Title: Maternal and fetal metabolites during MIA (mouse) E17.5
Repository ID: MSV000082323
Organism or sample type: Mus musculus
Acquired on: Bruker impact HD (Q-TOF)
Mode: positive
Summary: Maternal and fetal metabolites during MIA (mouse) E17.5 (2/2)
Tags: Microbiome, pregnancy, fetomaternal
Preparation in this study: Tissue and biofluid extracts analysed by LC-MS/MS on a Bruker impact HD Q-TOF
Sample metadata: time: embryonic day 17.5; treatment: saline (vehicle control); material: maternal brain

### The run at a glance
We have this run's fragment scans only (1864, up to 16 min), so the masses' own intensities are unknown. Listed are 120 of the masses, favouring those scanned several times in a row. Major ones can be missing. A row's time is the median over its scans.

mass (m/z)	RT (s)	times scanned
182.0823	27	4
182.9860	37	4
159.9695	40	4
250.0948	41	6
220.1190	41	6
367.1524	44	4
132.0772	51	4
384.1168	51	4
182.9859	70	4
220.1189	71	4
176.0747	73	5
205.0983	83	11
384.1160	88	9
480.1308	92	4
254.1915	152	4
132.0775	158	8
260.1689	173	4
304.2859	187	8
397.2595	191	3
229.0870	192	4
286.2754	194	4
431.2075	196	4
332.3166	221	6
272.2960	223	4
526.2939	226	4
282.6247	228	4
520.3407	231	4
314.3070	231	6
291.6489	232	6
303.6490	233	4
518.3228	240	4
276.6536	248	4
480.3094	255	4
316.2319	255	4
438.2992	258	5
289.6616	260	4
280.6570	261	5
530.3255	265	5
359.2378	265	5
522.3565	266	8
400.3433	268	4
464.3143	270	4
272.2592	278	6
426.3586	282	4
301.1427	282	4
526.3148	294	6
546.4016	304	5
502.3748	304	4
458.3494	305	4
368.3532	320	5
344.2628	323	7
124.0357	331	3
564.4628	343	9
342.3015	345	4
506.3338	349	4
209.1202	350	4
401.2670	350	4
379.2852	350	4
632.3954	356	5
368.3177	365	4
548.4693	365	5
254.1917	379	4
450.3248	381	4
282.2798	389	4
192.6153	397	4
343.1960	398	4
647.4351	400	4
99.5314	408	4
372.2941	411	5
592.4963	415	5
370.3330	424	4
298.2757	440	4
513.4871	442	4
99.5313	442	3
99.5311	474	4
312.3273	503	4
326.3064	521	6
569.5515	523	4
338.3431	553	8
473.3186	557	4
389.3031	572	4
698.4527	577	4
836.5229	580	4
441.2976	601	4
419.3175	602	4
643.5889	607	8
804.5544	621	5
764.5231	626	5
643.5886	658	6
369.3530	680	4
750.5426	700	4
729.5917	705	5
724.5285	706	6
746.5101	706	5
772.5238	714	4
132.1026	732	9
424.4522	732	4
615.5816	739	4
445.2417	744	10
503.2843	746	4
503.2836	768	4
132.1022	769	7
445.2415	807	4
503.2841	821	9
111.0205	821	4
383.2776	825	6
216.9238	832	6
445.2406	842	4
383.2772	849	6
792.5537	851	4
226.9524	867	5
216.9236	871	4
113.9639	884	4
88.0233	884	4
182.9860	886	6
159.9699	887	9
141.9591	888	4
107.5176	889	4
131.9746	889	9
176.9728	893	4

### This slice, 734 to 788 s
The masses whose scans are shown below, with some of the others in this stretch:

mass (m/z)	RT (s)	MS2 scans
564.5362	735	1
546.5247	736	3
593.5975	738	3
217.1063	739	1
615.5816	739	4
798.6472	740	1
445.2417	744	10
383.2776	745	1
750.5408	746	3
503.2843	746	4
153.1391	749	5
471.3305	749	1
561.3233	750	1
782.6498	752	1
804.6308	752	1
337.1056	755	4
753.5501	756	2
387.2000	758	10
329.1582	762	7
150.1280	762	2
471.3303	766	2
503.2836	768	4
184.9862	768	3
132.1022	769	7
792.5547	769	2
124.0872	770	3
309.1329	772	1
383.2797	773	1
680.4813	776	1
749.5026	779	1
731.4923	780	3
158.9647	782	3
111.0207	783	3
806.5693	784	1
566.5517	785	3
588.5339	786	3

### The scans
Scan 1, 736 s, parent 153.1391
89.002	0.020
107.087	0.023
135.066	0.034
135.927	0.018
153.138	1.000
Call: Best ion formula, uncertain: C9H17N2+.

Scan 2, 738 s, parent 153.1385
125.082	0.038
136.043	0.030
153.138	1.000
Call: Best ion formula, uncertain: C9H17N2+. A better scan would help confirm this.

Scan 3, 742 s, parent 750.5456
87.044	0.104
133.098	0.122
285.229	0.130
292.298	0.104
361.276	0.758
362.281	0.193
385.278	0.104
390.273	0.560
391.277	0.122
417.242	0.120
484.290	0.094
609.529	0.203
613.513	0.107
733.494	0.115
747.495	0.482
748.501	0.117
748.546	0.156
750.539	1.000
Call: Small ions: 133.098 C5H13N2O2+, 87.044 C4H7O2+.

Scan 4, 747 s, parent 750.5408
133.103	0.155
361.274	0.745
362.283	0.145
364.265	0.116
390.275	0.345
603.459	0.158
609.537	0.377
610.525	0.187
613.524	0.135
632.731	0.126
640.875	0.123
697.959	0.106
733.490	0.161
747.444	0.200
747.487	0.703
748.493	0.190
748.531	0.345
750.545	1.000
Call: Best ion formula, uncertain: C43H77NO7P+. A better scan would help confirm this.

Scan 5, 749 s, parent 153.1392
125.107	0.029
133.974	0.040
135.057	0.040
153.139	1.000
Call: Composition C9H17N2+; not identified further.

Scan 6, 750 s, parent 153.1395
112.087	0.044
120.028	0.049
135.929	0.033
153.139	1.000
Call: Best ion formula, uncertain: C9H17N2+. A better scan would help confirm this.

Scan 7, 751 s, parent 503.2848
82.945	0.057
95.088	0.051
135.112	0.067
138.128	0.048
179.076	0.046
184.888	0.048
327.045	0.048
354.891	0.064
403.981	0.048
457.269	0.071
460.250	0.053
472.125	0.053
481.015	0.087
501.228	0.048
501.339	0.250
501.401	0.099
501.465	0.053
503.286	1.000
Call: Small ions: 138.128 C9H16N+, 135.112 C5H15N2O2+.

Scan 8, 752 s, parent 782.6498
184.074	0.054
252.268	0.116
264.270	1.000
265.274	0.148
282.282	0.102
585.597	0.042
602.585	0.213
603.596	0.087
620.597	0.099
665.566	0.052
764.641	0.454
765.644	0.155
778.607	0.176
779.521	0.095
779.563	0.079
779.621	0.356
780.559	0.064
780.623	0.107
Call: [M+H]+ of HexCer 18:1;O2/22:1, C46H87NO8 (rule-based lipid annotation). Double-bond positions are not determined.
Peak formulas, by exact mass: m/z 252.268 C17H34N+ | m/z 264.270 C18H34N+ | m/z 585.597 C41H77O+ | m/z 620.597 C40H78NO3+ | m/z 764.641 C46H86NO7+ (H2O lost)

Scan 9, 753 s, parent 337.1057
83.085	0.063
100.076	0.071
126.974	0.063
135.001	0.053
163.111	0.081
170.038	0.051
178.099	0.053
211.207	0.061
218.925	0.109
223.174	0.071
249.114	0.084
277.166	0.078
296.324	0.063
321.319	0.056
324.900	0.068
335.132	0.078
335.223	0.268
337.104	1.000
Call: Small ions: 100.076 C5H10NO+, 83.085 C6H11+.

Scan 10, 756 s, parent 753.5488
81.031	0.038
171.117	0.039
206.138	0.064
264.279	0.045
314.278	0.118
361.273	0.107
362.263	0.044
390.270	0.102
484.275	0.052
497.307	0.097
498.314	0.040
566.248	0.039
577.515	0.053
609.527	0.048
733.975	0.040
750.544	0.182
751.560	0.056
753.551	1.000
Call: Mass differences fit C6H8O6 to 577.515. Small ions: 171.117 C13H15+.

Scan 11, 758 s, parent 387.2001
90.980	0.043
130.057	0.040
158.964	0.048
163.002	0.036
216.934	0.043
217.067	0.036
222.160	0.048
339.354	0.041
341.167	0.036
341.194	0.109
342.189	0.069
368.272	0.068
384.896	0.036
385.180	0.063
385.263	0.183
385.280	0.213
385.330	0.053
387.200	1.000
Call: Mass differences fit CH2O2 to 341.194.

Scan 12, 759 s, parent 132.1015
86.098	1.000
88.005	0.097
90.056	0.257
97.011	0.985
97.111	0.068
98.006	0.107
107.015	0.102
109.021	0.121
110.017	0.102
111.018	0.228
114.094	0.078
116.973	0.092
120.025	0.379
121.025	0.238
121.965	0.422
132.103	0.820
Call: C6H14NO2+; most likely C6H13NO2 as [M+H]+. No structure assigned. Some main peaks are unassigned, so the spectrum may be mixed.

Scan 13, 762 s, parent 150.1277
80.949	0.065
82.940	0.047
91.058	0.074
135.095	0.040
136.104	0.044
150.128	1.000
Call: Best ion formula, uncertain: C10H16N+. A better scan would help confirm this.

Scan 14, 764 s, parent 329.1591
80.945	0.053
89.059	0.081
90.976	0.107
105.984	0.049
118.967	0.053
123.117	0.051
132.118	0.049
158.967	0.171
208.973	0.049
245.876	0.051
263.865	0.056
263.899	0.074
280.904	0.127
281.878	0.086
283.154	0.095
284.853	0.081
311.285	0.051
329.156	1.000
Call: Mass differences fit CH2O2 to 283.154. Small ions: 123.117 C9H15+.

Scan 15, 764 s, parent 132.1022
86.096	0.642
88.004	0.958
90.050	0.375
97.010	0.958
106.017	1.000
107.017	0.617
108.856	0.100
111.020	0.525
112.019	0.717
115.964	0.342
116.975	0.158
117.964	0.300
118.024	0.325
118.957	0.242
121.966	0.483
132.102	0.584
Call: C6H14NO2+; most likely C6H13NO2 as [M+H]+. No structure assigned. Some main peaks are unassigned, so the spectrum may be mixed.

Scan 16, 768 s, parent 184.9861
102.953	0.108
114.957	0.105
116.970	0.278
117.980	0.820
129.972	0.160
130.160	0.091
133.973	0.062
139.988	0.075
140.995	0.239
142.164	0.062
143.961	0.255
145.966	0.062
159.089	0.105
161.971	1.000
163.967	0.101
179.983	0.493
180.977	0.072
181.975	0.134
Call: Reads as inorganic or metal-containing ion. Estimated probability 0.80.

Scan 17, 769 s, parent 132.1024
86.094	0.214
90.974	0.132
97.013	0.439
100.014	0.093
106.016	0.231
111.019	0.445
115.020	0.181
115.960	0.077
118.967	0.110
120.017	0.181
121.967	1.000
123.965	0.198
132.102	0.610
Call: Composition C6H14NO2+; not identified further. A better scan would help confirm this. Some main peaks are unassigned, so the spectrum may be mixed.

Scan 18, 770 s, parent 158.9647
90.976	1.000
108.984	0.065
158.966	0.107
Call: Reads as salt cluster ion. Estimated probability 0.97.

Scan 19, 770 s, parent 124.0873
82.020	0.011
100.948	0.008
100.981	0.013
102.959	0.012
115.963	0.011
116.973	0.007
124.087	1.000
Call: Best ion formula, uncertain: C6H10N3+. A better scan would help confirm this.

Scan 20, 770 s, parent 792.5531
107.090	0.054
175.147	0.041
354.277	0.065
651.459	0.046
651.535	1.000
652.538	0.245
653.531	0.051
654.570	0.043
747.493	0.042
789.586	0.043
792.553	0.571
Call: phosphatidylethanolamine; PE 40:6; C45H78NO8P; [M+H]+. Sum composition; the individual chains are not resolved.
Peak formulas, by exact mass: m/z 175.147 C13H19+ | m/z 354.277 C17H41NO4P+ | m/z 651.535 C43H71O4+ | m/z 747.493 C43H72O8P+ (C2H7N lost) | m/z 792.553 precursor

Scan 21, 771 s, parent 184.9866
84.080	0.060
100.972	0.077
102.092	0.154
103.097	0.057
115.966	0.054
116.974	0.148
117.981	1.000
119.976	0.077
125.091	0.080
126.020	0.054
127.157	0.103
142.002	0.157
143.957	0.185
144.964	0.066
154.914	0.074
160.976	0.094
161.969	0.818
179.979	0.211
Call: Reads as inorganic or metal-containing ion. Estimated probability 0.80.

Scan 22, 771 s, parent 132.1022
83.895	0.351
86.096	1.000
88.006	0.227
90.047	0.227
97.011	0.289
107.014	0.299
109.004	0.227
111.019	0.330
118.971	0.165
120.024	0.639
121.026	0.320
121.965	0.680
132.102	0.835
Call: Composition C6H14NO2+; not identified further. A better scan would help confirm this. Some main peaks are unassigned, so the spectrum may be mixed.

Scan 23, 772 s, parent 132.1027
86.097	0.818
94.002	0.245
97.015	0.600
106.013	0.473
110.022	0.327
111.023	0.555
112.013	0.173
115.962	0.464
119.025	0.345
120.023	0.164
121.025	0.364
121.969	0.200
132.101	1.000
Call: C6H14NO2+; most likely C6H13NO2 as [M+H]+. No structure assigned. Some main peaks are unassigned, so the spectrum may be mixed.

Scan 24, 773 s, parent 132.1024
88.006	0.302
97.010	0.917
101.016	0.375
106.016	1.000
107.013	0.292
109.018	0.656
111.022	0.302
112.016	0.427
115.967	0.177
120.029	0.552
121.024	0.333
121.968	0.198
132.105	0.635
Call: Composition C6H14NO2+; not identified further. Some main peaks are unassigned, so the spectrum may be mixed.

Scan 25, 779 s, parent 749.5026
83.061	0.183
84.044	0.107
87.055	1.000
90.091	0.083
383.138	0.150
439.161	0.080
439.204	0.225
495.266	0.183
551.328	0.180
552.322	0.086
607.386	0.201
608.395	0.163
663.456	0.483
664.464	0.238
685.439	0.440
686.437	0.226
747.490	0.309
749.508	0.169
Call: Small ions: 90.091 C4H12NO+, 87.055 C3H7N2O+, 83.061 C4H7N2+.

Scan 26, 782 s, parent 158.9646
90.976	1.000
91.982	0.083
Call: Reads as salt cluster ion. Estimated probability 0.97.

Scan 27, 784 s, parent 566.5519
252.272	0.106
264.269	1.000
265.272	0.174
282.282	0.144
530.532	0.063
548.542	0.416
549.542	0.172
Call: A weak lead: Cer 36:1;O2, C36H71NO3, [M+H]+. This ion alone may not settle the call. Estimated probability 0.54.
Peak formulas, by exact mass: m/z 264.269 C18H34N+ | m/z 530.532 C36H68NO+ (2 H2O lost) | m/z 548.542 C36H70NO2+ (H2O lost)

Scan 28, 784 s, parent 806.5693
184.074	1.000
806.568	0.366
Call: Lipid: PC 38:6 (C46H80NO8P, [M+H]+).
Peak formulas, by exact mass: m/z 184.074 C5H15NO4P+ | m/z 806.568 precursor

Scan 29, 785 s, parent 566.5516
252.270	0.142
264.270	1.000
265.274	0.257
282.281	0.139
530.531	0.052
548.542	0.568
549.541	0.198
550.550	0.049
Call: Cer 18:1;O2/18:0, C36H71NO3, [M+H]+; ceramide by its class-specific fragments.
Peak formulas, by exact mass: m/z 252.270 C17H34N+ | m/z 264.270 C18H34N+ | m/z 530.531 C36H68NO+ (2 H2O lost) | m/z 548.542 C36H70NO2+ (H2O lost)

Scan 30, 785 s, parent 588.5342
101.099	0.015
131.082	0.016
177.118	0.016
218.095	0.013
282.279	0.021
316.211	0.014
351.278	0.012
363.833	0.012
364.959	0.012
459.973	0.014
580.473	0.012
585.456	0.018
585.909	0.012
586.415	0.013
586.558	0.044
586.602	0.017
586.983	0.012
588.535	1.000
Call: Comes out with scan 29, and the two masses fit one molecule, C36H71NO3, as [M+H]+ there and [M+Na]+ here. So this ion is probably C36H71NNaO3+.

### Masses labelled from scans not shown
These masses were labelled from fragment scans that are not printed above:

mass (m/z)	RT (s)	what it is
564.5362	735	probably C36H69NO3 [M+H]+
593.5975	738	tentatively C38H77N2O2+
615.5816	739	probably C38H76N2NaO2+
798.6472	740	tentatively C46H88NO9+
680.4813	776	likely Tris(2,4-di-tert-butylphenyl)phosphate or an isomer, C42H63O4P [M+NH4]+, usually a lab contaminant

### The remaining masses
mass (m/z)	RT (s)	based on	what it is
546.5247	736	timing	probably [M+H-H2O]+ of the molecule that gives 564.5362 (C36H69NO3)
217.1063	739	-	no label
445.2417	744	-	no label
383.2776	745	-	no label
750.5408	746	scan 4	tentatively C43H77NO7P+
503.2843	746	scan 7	no label
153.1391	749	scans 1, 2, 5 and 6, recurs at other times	tentatively C9H17N2+ (perhaps background, or a peak's tail)
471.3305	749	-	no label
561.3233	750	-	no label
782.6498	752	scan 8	HexCer 18:1;O2/22:1, C46H87NO8 [M+H]+
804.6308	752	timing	probably [M+Na]+ of the molecule that gives 782.6498 (HexCer 18:1;O2/22:1)
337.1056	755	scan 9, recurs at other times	no label (perhaps background, or a peak's tail)
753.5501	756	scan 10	no label
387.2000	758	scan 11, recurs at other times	no label (perhaps background, or a peak's tail)
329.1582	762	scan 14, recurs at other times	no label (perhaps background, or a peak's tail)
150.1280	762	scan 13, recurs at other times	tentatively C10H16N+ (perhaps background, or a peak's tail)
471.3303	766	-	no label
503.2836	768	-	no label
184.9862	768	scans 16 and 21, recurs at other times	probably an inorganic or metal-containing ion (perhaps background, or a peak's tail)
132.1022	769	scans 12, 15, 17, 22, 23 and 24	probably C6H13NO2 [M+H]+ (the spectrum may be mixed)
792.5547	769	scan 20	PE 40:6, C45H78NO8P [M+H]+
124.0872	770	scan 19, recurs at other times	tentatively C6H10N3+ (perhaps background, or a peak's tail)
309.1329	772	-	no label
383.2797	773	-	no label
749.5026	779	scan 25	no label
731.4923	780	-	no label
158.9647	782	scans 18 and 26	probably a salt cluster ion
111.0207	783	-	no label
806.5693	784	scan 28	PC 38:6, C46H80NO8P [M+H]+
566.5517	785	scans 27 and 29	Cer 18:1;O2/18:0, C36H71NO3 [M+H]+
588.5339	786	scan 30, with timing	probably [M+Na]+ of the molecule that gives 566.5517 (Cer 18:1;O2/18:0)

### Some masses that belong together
- At 735 s, 2 masses probably come from one molecule, C36H69NO3: 564.5362 [M+H]+ and 546.5247 [M+H-H2O]+.
- At 752 s, 2 masses probably come from one molecule, HexCer 18:1;O2/22:1 (C46H87NO8): 782.6498 [M+H]+ and 804.6308 [M+Na]+.
- At 785 s, 2 masses probably come from one molecule, Cer 18:1;O2/18:0 (C36H71NO3): 566.5517 [M+H]+ and 588.5339 [M+Na]+.